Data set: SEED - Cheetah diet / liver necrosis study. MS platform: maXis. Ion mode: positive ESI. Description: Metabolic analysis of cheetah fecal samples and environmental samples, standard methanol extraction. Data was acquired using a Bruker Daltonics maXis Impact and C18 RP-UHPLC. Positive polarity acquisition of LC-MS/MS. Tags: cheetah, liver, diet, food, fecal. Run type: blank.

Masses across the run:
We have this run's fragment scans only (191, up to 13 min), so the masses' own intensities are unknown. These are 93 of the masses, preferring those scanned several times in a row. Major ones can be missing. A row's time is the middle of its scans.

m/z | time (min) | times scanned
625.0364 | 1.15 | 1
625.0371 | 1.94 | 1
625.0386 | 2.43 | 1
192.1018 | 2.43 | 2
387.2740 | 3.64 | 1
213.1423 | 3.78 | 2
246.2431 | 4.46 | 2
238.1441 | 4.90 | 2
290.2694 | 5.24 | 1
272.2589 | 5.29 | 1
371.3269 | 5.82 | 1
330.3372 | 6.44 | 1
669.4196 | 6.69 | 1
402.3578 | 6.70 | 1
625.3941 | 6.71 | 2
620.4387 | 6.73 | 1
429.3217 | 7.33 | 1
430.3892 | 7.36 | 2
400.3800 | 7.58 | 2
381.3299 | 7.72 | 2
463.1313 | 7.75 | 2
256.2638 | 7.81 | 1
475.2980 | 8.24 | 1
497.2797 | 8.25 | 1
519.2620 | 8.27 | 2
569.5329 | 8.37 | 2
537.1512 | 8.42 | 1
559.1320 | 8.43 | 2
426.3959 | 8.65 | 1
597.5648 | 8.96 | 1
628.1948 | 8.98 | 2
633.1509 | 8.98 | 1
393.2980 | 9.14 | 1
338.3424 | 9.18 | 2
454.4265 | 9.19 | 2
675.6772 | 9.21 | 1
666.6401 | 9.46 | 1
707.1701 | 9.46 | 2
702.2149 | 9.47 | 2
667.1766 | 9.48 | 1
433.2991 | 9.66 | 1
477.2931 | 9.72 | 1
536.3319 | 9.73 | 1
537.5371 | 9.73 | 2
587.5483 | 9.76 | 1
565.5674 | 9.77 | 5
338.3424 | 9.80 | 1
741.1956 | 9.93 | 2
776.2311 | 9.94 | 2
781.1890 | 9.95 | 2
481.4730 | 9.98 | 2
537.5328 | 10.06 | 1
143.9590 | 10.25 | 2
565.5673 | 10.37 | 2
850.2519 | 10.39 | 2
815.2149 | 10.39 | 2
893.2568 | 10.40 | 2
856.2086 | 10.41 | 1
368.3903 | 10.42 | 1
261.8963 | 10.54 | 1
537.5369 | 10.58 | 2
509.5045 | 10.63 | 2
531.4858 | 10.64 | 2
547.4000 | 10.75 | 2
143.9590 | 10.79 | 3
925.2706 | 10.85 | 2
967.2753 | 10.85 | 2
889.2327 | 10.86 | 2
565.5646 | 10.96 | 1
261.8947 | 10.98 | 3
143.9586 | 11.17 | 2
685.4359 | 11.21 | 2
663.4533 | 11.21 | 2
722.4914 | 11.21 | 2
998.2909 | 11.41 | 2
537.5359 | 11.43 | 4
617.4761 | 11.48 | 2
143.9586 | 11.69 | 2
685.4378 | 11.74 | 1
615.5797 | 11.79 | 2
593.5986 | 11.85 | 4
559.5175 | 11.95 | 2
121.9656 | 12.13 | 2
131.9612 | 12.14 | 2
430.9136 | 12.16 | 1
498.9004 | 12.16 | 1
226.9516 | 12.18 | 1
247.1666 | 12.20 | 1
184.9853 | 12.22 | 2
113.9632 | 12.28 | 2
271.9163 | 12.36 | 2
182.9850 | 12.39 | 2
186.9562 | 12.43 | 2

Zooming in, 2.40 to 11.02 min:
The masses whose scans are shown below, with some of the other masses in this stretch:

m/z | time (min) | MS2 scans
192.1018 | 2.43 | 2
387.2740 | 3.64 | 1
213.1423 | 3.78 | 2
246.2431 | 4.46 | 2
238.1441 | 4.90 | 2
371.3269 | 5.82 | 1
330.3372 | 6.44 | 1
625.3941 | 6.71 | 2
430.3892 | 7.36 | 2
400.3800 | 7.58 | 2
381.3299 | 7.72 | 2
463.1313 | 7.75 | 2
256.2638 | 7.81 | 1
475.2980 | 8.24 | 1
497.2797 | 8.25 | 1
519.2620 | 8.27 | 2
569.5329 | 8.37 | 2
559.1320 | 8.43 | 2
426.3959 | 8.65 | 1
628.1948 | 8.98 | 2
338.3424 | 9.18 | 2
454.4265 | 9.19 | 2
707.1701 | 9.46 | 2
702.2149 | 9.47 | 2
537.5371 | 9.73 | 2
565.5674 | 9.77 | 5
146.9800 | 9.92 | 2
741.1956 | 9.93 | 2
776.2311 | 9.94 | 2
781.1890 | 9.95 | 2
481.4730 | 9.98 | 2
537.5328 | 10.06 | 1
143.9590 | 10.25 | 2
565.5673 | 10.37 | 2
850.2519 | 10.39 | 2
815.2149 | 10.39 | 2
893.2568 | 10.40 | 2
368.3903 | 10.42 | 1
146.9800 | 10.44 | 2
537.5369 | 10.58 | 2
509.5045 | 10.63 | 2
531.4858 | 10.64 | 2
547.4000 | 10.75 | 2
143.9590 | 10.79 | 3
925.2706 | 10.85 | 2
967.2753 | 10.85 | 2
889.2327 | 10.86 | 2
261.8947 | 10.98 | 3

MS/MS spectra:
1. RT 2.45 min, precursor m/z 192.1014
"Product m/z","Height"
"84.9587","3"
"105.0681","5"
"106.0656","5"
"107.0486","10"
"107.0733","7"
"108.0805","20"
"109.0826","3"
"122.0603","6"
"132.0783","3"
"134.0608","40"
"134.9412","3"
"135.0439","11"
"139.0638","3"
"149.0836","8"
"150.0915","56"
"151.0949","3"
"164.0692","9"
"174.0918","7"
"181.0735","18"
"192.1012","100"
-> Fragments: 174.0918 C11H12NO+, 150.0915 C9H12NO+, 135.0439 C8H7O2+, 134.0608 C8H8NO+, 108.0805 C7H10N+, 107.0486 C7H7O+. The ion is C11H14NO2+. (p = 1.00) Likely class: Pyridines and derivatives.

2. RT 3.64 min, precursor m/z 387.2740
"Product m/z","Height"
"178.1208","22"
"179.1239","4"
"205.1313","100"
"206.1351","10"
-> The ion is C20H36N4NaO2+. (p = 0.98)

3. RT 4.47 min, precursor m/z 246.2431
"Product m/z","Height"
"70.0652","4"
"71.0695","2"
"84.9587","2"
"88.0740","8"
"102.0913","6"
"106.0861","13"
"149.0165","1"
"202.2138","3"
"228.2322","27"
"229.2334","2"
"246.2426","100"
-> The ion is C14H32NO2+. (p = 1.00)

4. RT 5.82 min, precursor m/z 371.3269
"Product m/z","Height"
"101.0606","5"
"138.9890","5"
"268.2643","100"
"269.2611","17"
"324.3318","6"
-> Assigned product ions: 268.2643 C17H34NO+, 101.0606 C5H9O2+. The ion is C21H43N2O3+. (p = 0.94)

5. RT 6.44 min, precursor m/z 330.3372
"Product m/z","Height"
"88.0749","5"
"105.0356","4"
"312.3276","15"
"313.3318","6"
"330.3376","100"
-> Fragments: 312.3276 C20H42NO+, 88.0749 C4H10NO+. The ion is C20H44NO2+. (p = 0.99)

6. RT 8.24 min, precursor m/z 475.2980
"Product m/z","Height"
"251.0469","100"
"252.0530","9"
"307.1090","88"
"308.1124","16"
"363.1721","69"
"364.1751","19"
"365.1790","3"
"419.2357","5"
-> Assigned product ions: 307.1090 C16H20O4P+, 251.0469 C12H12O4P+. C28H44O4P+; most likely C28H43O4P as [M+H]+. No structure assigned. (p = 0.90) Likely class: Organic phosphoric acids and derivatives.

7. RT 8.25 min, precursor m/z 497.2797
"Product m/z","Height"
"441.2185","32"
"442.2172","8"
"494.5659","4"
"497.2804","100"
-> Elutes with scan 6, and together they fit one molecule, C28H43O4P, as [M+H]+ there and [M+Na]+ here. Precursor loses C4H8 to 441.2185. [M+Na]+ of C28H43O4P; best candidate, uncertain: bis(2,4-ditert-butylphenyl) hydrogen phosphate, CC(C)(C)c1ccc(OP(=O)(O)Oc2ccc(C(C)(C)C)cc2C(C)(C)C)c(C(C)(C)C)c1. (p = 0.54) Likely class: Organic phosphoric acids and derivatives. Another ion of the same compound would help confirm this.

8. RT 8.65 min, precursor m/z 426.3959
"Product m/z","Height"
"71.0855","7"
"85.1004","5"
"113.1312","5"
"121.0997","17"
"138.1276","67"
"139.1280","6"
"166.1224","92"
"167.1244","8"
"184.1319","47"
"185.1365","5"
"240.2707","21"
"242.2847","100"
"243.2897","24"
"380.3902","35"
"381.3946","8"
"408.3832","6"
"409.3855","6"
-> Assigned ions: 408.3832 C26H50NO2+, 380.3902 C25H50NO+, 242.2847 C16H36N+, 166.1224 C10H16NO+, 138.1276 C9H16N+, 71.0855 C5H11+. C26H52NO3+; most likely C26H51NO3 as [M+H]+. No structure assigned. (p = 0.99). Likely class: Fatty Acyls.
Chance of each structure for C26H51NO3 [M+H]+: CCCCCCCCCCCCCCCCNC(=O)CCCCCCCCC(=O)O (in silico) (0.18); something else (0.82)

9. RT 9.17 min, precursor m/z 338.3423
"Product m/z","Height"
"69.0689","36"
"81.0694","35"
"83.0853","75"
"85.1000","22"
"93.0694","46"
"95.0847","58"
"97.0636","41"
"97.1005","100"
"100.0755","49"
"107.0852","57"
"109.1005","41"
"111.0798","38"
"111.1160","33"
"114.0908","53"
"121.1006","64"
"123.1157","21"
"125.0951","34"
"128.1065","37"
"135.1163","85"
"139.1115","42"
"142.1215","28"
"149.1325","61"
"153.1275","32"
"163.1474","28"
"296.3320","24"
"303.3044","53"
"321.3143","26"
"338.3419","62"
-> Fragment formulas: 135.1163 C10H15+, 97.1005 C7H13+, 83.0853 C6H11+. The ion is C22H44NO+. (p = 1.00) Likely class: Fatty Acyls.

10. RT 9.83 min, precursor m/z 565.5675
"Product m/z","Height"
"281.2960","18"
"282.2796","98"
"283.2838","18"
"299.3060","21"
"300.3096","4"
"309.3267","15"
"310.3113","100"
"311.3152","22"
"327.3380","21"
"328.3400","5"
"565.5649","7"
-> Assigned ions: 327.3380 C20H43N2O+, 310.3113 C20H40NO+, 299.3060 C18H39N2O+, 282.2796 C18H36NO+. [M+H]+ of C36H72N2O2; probably N-[2-(hexadecanoylamino)ethyl]octadecanamide, CCCCCCCCCCCCCCCCCC(=O)NCCNC(=O)CCCCCCCCCCCCCCC or a near isomer. (p = 0.73) Likely class: Fatty Acyls.

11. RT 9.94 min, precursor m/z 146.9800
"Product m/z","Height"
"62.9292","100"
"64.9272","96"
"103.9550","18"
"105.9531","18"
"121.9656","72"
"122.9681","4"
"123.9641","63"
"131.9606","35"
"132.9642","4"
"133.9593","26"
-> Likely inorganic or metal-containing ion. (p = 0.80)

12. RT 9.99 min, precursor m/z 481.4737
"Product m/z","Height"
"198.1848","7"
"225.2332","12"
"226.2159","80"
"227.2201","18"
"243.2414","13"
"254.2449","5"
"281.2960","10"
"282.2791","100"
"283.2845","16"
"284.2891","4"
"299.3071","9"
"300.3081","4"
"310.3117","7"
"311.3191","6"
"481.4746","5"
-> Fragment formulas: 282.2791 C18H36NO+, 281.2960 C18H37N2+, 226.2159 C14H28NO+, 225.2332 C14H29N2+. C30H61N2O2+; most likely C30H60N2O2 as [M+H]+. No structure assigned. (p = 0.97).
Chance of each structure for C30H60N2O2 [M+H]+: CCCCCCCCCCCCCCCC(=O)NCCNC(=O)CCCCCCCCCCC (in silico) (0.18); something else (0.82)

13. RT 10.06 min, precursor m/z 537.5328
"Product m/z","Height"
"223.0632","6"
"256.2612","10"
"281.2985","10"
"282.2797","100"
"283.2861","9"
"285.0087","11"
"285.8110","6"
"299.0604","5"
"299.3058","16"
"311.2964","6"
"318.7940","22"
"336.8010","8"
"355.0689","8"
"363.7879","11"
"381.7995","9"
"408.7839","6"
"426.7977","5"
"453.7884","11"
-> Assigned ions: 299.3058 C18H39N2O+, 282.2797 C18H36NO+. [M+H]+ of C34H68N2O2; probably N-[2-(hexadecanoylamino)ethyl]hexadecanamide, CCCCCCCCCCCCCCCC(=O)NCCNC(=O)CCCCCCCCCCCCCCC or a near isomer. (p = 0.72) Likely class: Fatty Acyls.

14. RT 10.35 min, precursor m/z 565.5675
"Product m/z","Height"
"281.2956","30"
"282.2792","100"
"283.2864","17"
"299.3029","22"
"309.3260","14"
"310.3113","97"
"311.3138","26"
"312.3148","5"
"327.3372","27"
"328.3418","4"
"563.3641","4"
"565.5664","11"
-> Fragment formulas: 310.3113 C20H40NO+, 282.2792 C18H36NO+, 281.2956 C18H37N2+. [M+H]+ of C36H72N2O2; probably N-[2-(hexadecanoylamino)ethyl]octadecanamide, CCCCCCCCCCCCCCCCCC(=O)NCCNC(=O)CCCCCCCCCCCCCCC or a near isomer. (p = 0.73) Likely class: Fatty Acyls.

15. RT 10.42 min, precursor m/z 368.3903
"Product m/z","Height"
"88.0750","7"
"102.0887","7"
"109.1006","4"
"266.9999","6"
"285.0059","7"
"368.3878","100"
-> Ion formula probably C24H50NO+. A better scan would help confirm this.

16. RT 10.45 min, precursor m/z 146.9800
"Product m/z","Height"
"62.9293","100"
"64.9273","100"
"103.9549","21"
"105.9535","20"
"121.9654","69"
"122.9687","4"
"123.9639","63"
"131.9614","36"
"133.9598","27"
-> Likely inorganic or metal-containing ion. (p = 0.80)

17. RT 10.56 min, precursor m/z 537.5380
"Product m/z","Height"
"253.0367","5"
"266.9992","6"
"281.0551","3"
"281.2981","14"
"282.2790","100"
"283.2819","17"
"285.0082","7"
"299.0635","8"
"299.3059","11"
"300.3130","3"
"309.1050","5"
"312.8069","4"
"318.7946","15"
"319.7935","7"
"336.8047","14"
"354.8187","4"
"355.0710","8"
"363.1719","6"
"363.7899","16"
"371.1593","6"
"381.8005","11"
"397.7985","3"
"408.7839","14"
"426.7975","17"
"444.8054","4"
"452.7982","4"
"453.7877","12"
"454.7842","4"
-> Fragments: 299.3059 C18H39N2O+, 282.2790 C18H36NO+. [M+H]+ of C34H68N2O2; a weak lead is N-[2-(hexadecanoylamino)ethyl]hexadecanamide, CCCCCCCCCCCCCCCC(=O)NCCNC(=O)CCCCCCCCCCCCCCC or something close to it. Some main peaks are unassigned, so the spectrum may be mixed.

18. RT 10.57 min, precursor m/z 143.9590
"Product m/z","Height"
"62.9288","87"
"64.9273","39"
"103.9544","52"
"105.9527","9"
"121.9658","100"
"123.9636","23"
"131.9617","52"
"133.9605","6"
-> Likely inorganic or metal-containing ion. (p = 0.80)

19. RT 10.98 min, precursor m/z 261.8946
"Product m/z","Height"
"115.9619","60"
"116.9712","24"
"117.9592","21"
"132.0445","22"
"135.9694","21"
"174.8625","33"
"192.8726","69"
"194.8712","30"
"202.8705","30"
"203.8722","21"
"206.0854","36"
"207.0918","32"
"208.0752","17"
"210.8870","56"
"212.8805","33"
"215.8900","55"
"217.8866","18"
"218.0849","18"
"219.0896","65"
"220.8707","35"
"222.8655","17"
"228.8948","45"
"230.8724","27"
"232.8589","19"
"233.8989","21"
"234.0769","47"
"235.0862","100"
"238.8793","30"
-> Precursor loses CO to 233.8989, CH2O2 to 215.8900. No confident formula. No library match.

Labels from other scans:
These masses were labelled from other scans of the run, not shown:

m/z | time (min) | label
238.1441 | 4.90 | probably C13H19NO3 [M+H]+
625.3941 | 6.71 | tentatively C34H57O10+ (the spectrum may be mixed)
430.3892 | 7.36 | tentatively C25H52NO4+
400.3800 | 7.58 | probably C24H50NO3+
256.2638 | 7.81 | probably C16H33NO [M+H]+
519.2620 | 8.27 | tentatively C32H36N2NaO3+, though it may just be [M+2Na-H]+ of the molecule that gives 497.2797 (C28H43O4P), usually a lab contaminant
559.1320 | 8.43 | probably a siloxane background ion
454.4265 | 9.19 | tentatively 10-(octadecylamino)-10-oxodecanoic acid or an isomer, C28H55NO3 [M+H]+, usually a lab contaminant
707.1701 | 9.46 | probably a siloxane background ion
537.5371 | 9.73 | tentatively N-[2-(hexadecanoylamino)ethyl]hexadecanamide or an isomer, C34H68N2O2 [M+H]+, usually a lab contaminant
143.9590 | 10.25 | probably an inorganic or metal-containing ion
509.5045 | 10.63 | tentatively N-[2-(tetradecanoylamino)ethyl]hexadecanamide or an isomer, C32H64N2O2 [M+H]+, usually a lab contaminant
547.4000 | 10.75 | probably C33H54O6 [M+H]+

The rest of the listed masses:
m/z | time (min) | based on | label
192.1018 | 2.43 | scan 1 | C11H14NO2+
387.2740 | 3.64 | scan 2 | C20H36N4NaO2+
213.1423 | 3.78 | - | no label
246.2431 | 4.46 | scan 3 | C14H32NO2+
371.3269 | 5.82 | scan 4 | C21H43N2O3+
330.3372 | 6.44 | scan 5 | C20H44NO2+
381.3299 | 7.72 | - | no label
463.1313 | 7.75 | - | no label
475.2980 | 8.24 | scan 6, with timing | probably [M+H]+ of the molecule that gives 497.2797 (C28H43O4P), usually a lab contaminant
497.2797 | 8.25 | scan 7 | tentatively bis(2,4-ditert-butylphenyl) hydrogen phosphate, C28H43O4P [M+Na]+, usually a lab contaminant
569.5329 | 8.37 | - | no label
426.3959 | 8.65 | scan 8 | probably C26H51NO3 [M+H]+
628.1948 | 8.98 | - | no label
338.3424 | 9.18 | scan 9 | C22H44NO+
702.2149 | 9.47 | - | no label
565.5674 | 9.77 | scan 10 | likely N-[2-(hexadecanoylamino)ethyl]octadecanamide or an isomer, C36H72N2O2 [M+H]+, usually a lab contaminant
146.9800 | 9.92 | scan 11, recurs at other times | probably an inorganic or metal-containing ion (perhaps background, or a peak's tail)
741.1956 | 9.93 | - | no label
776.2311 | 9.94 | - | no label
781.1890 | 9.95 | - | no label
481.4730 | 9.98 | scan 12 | probably C30H60N2O2 [M+H]+
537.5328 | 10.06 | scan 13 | likely N-[2-(hexadecanoylamino)ethyl]hexadecanamide or an isomer, C34H68N2O2 [M+H]+, usually a lab contaminant
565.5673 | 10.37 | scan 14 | likely N-[2-(hexadecanoylamino)ethyl]octadecanamide or an isomer, C36H72N2O2 [M+H]+, usually a lab contaminant
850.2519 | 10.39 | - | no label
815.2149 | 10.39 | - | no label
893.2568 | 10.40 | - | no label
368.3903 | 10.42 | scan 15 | tentatively C24H50NO+
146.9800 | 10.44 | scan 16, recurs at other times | probably an inorganic or metal-containing ion (perhaps background, or a peak's tail)
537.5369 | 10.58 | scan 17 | tentatively N-[2-(hexadecanoylamino)ethyl]hexadecanamide or an isomer, C34H68N2O2 [M+H]+ (the spectrum may be mixed), usually a lab contaminant
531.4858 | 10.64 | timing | probably [M+Na]+ of the molecule that gives 509.5045 (C32H64N2O2), usually a lab contaminant
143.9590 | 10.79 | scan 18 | probably an inorganic or metal-containing ion
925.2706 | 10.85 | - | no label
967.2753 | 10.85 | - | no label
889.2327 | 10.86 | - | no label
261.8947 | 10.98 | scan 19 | no label

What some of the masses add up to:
- At 8.25 min, 2 masses probably come from one molecule, tentatively bis(2,4-ditert-butylphenyl) hydrogen phosphate (C28H43O4P), usually a lab contaminant: 497.2797 [M+Na]+ and 475.2980 [M+H]+.
- At 10.63 min, 2 masses probably come from one molecule, tentatively N-[2-(tetradecanoylamino)ethyl]hexadecanamide or an isomer (C32H64N2O2), usually a lab contaminant: 509.5045 [M+H]+ and 531.4858 [M+Na]+.